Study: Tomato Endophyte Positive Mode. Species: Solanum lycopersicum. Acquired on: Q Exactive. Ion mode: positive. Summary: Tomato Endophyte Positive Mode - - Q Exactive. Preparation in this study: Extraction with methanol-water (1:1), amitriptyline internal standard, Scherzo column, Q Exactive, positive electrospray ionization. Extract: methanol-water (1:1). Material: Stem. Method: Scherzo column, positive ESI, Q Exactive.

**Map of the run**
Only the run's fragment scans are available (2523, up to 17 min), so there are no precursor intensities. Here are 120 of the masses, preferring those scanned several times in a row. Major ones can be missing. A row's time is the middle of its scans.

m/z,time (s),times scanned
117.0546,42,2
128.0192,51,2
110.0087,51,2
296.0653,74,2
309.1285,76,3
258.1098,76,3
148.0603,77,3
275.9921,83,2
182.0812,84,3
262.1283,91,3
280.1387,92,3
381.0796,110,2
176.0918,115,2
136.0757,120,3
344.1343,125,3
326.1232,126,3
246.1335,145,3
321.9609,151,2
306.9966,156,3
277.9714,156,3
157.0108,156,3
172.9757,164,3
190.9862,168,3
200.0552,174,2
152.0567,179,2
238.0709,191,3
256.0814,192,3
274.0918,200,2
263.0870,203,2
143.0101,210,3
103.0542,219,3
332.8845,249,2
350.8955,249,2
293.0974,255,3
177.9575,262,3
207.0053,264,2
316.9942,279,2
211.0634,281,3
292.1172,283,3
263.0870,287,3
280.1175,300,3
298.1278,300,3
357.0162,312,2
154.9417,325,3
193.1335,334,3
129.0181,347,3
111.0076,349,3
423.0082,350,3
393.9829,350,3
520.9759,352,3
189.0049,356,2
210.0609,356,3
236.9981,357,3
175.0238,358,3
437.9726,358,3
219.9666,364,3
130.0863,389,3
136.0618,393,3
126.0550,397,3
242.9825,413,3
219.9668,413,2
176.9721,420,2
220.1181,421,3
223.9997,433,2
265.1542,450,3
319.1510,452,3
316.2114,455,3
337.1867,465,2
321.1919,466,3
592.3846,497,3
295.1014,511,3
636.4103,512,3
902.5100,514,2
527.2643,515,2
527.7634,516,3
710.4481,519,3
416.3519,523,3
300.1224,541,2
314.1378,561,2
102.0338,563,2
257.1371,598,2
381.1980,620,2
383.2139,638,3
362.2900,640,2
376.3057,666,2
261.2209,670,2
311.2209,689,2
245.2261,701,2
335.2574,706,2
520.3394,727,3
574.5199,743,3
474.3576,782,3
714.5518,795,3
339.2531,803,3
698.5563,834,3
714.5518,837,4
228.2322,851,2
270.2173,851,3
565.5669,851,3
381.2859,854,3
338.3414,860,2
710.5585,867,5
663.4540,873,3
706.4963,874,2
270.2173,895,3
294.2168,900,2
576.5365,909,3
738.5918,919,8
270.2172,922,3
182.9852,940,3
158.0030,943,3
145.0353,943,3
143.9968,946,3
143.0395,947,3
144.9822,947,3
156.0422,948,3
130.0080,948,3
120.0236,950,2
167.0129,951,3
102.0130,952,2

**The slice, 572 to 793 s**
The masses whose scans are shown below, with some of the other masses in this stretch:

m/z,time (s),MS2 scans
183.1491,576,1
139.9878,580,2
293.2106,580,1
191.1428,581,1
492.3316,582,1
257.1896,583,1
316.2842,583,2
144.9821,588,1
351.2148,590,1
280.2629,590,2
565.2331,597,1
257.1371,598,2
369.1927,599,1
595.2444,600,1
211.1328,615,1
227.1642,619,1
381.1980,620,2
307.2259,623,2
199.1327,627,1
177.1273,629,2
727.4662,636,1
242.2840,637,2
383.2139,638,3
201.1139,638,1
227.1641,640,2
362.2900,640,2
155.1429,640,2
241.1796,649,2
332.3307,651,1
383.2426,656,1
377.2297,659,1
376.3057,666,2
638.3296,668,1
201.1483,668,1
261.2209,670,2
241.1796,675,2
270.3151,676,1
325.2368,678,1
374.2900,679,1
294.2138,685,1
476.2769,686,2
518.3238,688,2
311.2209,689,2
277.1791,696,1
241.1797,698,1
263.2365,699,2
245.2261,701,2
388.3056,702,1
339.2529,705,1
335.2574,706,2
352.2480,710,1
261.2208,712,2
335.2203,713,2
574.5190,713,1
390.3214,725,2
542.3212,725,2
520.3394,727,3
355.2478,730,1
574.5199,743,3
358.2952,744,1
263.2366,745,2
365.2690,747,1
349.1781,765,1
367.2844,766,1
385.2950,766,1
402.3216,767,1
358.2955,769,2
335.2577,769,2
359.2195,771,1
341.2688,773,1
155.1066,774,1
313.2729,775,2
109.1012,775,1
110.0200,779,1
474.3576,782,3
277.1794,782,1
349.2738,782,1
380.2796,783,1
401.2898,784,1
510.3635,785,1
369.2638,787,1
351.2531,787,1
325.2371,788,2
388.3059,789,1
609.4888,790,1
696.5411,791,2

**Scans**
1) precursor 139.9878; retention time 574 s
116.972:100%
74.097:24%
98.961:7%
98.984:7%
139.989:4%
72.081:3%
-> Reads as inorganic or metal-containing ion.

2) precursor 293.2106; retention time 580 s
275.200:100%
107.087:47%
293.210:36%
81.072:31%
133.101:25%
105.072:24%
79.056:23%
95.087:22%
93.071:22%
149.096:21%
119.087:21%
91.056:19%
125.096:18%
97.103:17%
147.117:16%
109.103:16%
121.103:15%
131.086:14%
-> Mass differences fit H2O to 275.200. Composition C18H29O3+; not identified further. A better scan would help confirm this.

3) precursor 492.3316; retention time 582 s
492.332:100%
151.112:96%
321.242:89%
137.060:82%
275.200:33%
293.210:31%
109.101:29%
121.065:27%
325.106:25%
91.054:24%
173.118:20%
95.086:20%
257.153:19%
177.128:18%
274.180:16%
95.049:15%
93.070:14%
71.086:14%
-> Fragments: 321.242 C20H33O3+, 151.112 C10H15O+. Precursor ion composition C28H46NO6+; no structure assigned.

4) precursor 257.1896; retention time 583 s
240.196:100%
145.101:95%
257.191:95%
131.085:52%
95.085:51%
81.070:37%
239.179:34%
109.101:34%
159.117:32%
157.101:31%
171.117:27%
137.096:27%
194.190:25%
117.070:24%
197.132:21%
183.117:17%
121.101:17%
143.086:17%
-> Mass differences fit H2O to 239.179. Assigned product ions: 145.101 C11H13+, 131.085 C10H11+, 95.085 C7H11+. Composition C18H25O+; not identified further.

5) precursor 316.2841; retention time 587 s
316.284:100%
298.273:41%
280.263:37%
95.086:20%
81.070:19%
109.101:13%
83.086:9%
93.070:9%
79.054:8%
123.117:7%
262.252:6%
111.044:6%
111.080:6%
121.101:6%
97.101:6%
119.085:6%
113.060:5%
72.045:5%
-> Assigned product ions: 298.273 C18H36NO2+, 280.263 C18H34NO+. C18H38NO3+; most likely C18H37NO3 as [M+H]+. No structure assigned.

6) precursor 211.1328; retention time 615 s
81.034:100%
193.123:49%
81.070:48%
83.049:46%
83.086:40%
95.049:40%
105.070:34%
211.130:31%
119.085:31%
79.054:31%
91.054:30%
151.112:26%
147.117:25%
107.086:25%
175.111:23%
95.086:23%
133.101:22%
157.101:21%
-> Mass differences fit H2O to 193.123, 2 H2O to 175.111, C2H4O2 to 151.112, CH2O2 + H2O to 147.117. Small ions: 95.049 C6H7O+, 83.086 C6H11+, 83.049 C5H7O+, 81.070 C6H9+, 81.034 C5H5O+.

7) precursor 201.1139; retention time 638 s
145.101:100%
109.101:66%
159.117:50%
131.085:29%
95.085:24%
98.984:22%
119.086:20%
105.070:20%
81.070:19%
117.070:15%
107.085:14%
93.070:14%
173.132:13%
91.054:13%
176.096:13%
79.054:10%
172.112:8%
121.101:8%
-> Small ions: 159.117 C12H15+, 145.101 C11H13+, 131.085 C10H11+, 109.101 C8H13+, 95.085 C7H11+.

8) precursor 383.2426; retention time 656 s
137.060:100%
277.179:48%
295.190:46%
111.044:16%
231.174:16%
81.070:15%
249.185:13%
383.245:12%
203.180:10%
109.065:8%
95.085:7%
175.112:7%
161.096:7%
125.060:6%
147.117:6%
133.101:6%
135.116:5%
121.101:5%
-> Composition C21H35O6+; not identified further.

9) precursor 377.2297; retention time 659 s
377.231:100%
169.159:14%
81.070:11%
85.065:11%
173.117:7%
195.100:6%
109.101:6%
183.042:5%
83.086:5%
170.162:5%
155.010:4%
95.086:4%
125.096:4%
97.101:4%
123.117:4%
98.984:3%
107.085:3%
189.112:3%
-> Fragment formulas: 173.117 C9H17O3+, 169.159 C11H21O+, 85.065 C5H9O+, 81.070 C6H9+. C20H34NaO5+; most likely C20H34O5 as [M+Na]+. No structure assigned.

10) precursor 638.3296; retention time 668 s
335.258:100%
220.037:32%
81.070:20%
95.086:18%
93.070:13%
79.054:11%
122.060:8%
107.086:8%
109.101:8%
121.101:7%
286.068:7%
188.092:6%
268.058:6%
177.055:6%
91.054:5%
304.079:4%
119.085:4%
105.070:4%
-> Composition C29H53NO12P+; not identified further. Class: Glycerophospholipids.

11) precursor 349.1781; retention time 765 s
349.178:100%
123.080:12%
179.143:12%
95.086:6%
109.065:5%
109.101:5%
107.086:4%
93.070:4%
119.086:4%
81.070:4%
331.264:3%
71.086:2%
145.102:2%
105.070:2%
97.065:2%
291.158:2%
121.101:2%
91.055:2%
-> Small ions: 123.080 C8H11O+, 109.101 C8H13+, 109.065 C7H9O+, 107.086 C8H11+, 95.086 C7H11+. Formula candidates: C23H25O3+, score 0.29.

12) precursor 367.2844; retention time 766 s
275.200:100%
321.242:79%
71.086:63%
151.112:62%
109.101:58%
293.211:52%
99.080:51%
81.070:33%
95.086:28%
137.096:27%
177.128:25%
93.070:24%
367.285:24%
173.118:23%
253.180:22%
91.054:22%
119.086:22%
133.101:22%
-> Mass differences fit C2H6O to 321.242. Best ion formula, uncertain: C22H39O4+.

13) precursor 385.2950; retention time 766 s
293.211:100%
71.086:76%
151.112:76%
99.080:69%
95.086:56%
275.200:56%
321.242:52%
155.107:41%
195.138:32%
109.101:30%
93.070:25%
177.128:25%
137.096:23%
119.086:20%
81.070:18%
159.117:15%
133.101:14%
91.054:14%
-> Fragments: 151.112 C10H15O+, 99.080 C6H11O+, 95.086 C7H11+, 71.086 C5H11+. Best ion formula, uncertain: C22H41O5+.

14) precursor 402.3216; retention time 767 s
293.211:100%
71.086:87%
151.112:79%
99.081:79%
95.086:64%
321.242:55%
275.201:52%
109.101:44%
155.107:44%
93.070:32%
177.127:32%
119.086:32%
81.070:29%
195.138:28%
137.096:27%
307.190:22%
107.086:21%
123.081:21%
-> Peaks explained: 321.242 C20H33O3+, 151.112 C10H15O+, 109.101 C8H13+, 99.081 C6H11O+, 95.086 C7H11+, 71.086 C5H11+. Best ion formula, uncertain: C22H44NO5+.

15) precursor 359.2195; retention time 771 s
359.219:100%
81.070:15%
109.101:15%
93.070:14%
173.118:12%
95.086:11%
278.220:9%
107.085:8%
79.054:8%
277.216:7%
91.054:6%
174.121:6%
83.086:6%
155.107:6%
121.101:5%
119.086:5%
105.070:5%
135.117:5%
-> C20H32NaO4+; most likely C20H32O4 as [M+Na]+. No structure assigned. A better scan would help confirm this.

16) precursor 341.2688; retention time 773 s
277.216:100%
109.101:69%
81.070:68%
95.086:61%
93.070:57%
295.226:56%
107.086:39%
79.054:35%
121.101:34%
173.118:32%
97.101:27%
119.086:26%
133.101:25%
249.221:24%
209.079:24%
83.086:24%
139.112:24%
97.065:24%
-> Mass differences fit C2H6O to 295.226. Fragment formulas: 277.216 C18H29O2+, 109.101 C8H13+. Tentatively the lipid FA 18:2;O2 ethyl ester (C20H36O4, [M+H]+).

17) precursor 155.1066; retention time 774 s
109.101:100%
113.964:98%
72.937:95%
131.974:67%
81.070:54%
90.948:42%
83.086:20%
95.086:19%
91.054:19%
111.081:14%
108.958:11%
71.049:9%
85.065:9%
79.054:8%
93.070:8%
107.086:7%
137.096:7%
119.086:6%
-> Mass differences fit CH2O2 to 109.101, C2H4O2 to 95.086. Assigned ions: 109.101 C8H13+, 95.086 C7H11+, 83.086 C6H11+, 81.070 C6H9+. C9H15O2+; most likely C9H14O2 as [M+H]+. No structure assigned. Much of the strong signal is not assigned to this ion.

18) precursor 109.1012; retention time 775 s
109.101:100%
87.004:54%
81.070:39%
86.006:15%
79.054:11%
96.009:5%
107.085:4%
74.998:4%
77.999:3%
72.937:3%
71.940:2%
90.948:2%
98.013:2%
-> Mass differences fit C2H4 to 81.070. Composition C8H13+; not identified further. Possibly formed in the source.

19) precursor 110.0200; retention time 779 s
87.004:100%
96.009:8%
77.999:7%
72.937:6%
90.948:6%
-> Reads as inorganic or metal-containing ion.

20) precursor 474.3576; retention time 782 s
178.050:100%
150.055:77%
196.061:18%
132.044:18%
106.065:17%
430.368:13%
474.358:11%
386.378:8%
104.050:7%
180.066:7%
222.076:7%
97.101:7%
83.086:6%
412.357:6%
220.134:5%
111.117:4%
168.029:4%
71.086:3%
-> Fragments: 196.061 C9H10NO4+, 178.050 C9H8NO3+, 150.055 C8H8NO2+. Composition C29H48NO4+; not identified further.

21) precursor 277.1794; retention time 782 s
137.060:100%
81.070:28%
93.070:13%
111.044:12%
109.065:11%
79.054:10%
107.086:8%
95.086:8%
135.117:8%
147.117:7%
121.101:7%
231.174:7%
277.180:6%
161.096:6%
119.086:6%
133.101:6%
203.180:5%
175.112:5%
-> Composition C17H25O3+; not identified further.

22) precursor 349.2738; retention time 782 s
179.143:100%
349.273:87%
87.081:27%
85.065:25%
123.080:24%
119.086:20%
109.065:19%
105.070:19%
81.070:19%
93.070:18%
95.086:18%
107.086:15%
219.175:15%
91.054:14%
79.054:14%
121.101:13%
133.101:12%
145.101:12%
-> Peaks explained: 179.143 C12H19O+, 123.080 C8H11O+, 119.086 C9H11+, 85.065 C5H9O+. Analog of FA 18:4 ethyl ester; mass difference +44.0262, +C2H4O. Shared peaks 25, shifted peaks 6. That gives C22H36O3 ([M+H]+). Treat the relationship as a lead only.

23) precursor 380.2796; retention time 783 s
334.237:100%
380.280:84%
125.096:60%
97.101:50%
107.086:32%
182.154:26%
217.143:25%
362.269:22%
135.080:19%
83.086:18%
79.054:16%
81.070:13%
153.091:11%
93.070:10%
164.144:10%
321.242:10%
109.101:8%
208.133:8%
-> Assigned product ions: 334.237 C20H32NO3+, 125.096 C8H13O+, 107.086 C8H11+, 97.101 C7H13+. C22H38NO4+; most likely C22H37NO4 as [M+H]+. No structure assigned. Class: Fatty Acyls.

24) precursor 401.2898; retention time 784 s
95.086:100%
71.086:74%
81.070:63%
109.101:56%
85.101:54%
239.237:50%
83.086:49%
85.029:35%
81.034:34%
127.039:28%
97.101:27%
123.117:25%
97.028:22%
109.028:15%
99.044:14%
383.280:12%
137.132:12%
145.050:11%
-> Fragments: 95.086 C7H11+, 71.086 C5H11+. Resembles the [M+H]+ spectrum of a known compound (CCCCCCCCCCCCCCCC(=O)OCC(O)c1oc(O)c(O)c1O, m/z 415.2690); the precursor differs by +H2 -O. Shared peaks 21, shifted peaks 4. Ion C22H41O6+, neutral C22H40O6. Treat the relationship as a lead only.

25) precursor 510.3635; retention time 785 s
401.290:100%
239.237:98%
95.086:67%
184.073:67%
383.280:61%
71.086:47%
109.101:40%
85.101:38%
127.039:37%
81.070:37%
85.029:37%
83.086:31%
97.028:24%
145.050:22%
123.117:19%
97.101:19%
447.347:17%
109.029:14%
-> Formula candidates: C25H52NO9+, score 0.75. Assuming C25H52NO9+: peaks explained: 401.290 C22H41O6+, 383.280 C22H39O5+, 239.237 C16H31O+, 95.086 C7H11+.

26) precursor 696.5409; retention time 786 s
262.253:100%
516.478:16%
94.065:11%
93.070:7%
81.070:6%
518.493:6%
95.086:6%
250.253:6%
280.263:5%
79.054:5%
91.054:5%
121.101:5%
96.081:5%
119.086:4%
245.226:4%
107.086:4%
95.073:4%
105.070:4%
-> Mass differences fit C6H12O6 to 516.478. Assigned product ions: 516.478 C34H62NO2+, 262.253 C18H32N+. Tentatively the lipid HexCer 34:3;O2 (C40H73NO8, [M+H]+).

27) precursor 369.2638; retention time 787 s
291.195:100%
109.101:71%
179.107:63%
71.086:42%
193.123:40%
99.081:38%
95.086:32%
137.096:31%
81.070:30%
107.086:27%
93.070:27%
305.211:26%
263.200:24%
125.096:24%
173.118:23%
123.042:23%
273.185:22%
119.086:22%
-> Peaks explained: 291.195 C18H27O3+, 179.107 C11H15O2+, 109.101 C8H13+. Composition C21H37O5+; not identified further.

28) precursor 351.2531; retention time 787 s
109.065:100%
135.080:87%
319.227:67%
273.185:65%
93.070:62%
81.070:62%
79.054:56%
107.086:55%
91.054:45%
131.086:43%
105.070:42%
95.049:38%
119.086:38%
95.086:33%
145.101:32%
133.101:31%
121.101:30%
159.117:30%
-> Peaks explained: 319.227 C20H31O3+, 273.185 C18H25O2+, 135.080 C9H11O+, 109.065 C7H9O+. C21H35O4+; most likely C21H34O4 as [M+H]+. No structure assigned.

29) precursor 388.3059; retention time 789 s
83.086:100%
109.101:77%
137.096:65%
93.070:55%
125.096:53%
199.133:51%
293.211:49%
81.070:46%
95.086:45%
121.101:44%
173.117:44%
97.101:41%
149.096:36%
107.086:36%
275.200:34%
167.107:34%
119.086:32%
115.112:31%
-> Peaks explained: 109.101 C8H13+, 83.086 C6H11+. C21H42NO5+; most likely C21H38O5 as [M+NH4]+. No structure assigned.

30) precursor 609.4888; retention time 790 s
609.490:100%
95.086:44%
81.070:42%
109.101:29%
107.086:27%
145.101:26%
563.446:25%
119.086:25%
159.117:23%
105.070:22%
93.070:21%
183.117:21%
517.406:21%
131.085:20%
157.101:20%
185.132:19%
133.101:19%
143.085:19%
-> Mass differences fit C2H6O to 563.446. Best ion formula, uncertain: C40H65O4+.

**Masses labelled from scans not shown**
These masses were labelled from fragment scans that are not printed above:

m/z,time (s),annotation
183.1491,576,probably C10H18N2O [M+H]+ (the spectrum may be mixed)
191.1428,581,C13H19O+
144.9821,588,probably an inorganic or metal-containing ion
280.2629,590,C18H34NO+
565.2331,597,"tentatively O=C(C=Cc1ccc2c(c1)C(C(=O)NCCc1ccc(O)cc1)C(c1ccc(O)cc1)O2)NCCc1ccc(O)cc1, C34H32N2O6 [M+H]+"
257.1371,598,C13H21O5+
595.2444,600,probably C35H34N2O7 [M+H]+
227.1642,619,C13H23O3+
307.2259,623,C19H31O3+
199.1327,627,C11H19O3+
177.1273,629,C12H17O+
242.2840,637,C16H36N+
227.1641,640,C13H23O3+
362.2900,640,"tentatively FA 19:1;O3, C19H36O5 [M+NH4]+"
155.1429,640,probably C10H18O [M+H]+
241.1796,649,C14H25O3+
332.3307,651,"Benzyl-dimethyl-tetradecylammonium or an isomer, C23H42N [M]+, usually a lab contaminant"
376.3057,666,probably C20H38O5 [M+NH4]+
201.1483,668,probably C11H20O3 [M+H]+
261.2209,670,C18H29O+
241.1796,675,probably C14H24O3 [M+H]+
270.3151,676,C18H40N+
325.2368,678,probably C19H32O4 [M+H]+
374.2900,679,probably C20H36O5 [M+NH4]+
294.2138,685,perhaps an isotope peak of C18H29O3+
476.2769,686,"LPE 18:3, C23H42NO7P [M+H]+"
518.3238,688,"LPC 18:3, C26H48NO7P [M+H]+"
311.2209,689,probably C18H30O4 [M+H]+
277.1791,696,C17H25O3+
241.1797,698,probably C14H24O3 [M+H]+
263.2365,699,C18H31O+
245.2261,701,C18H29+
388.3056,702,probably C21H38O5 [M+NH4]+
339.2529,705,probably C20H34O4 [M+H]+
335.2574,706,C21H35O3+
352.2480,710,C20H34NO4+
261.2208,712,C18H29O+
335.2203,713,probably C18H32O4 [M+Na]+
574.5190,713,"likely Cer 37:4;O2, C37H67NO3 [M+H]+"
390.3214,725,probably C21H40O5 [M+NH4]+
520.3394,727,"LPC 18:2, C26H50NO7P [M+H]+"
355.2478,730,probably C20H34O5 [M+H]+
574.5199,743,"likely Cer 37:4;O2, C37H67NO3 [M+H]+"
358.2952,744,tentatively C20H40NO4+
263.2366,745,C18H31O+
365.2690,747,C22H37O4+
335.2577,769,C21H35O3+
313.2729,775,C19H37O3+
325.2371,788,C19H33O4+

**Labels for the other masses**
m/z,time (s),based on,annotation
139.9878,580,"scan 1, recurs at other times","probably an inorganic or metal-containing ion (perhaps background, or a peak's tail)"
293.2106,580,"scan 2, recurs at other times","probably C18H29O3+ (perhaps background, or a peak's tail)"
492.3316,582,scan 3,C28H46NO6+
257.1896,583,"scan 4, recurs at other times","C18H25O+ (perhaps background, or a peak's tail)"
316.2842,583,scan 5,probably C18H37NO3 [M+H]+
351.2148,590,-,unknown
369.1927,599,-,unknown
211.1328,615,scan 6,unknown
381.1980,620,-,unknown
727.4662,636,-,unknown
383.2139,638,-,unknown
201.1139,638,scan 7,unknown
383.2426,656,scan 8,C21H35O6+
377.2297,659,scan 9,probably C20H34O5 [M+Na]+
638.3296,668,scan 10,C29H53NO12P+
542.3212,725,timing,probably [M+Na]+ of the molecule that gives 520.3394 (LPC 18:2)
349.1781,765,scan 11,unknown
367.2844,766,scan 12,tentatively C22H39O4+
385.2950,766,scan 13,tentatively C22H41O5+
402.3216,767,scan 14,tentatively C22H44NO5+
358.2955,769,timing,probably [M+NH4]+ of the molecule that gives 341.2688 (tentatively FA 18:2;O2 ethyl ester)
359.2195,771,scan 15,probably C20H32O4 [M+Na]+
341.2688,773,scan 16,"tentatively FA 18:2;O2 ethyl ester, C20H36O4 [M+H]+"
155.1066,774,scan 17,probably C9H14O2 [M+H]+ (the spectrum may be mixed)
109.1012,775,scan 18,probably C8H13+
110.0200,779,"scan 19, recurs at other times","probably an inorganic or metal-containing ion (perhaps background, or a peak's tail)"
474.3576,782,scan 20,C29H48NO4+
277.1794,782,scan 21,C17H25O3+
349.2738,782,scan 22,probably C22H36O3 [M+H]+
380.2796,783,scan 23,probably C22H37NO4 [M+H]+
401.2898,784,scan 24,probably C22H40O6 [M+H]+
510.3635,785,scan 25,unknown
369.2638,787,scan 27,C21H37O5+
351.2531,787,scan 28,probably C21H34O4 [M+H]+
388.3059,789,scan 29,probably C21H38O5 [M+NH4]+
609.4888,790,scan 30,tentatively C40H65O4+
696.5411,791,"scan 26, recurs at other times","tentatively HexCer 34:3;O2, C40H73NO8 [M+H]+ (perhaps background, or a peak's tail)"

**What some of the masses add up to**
- At 727 s, 2 masses probably come from one molecule, LPC 18:2 (C26H50NO7P): 520.3394 [M+H]+ and 542.3212 [M+Na]+.
- At 773 s, 2 masses probably come from one molecule, tentatively FA 18:2;O2 ethyl ester (C20H36O4): 341.2688 [M+H]+ and 358.2955 [M+NH4]+.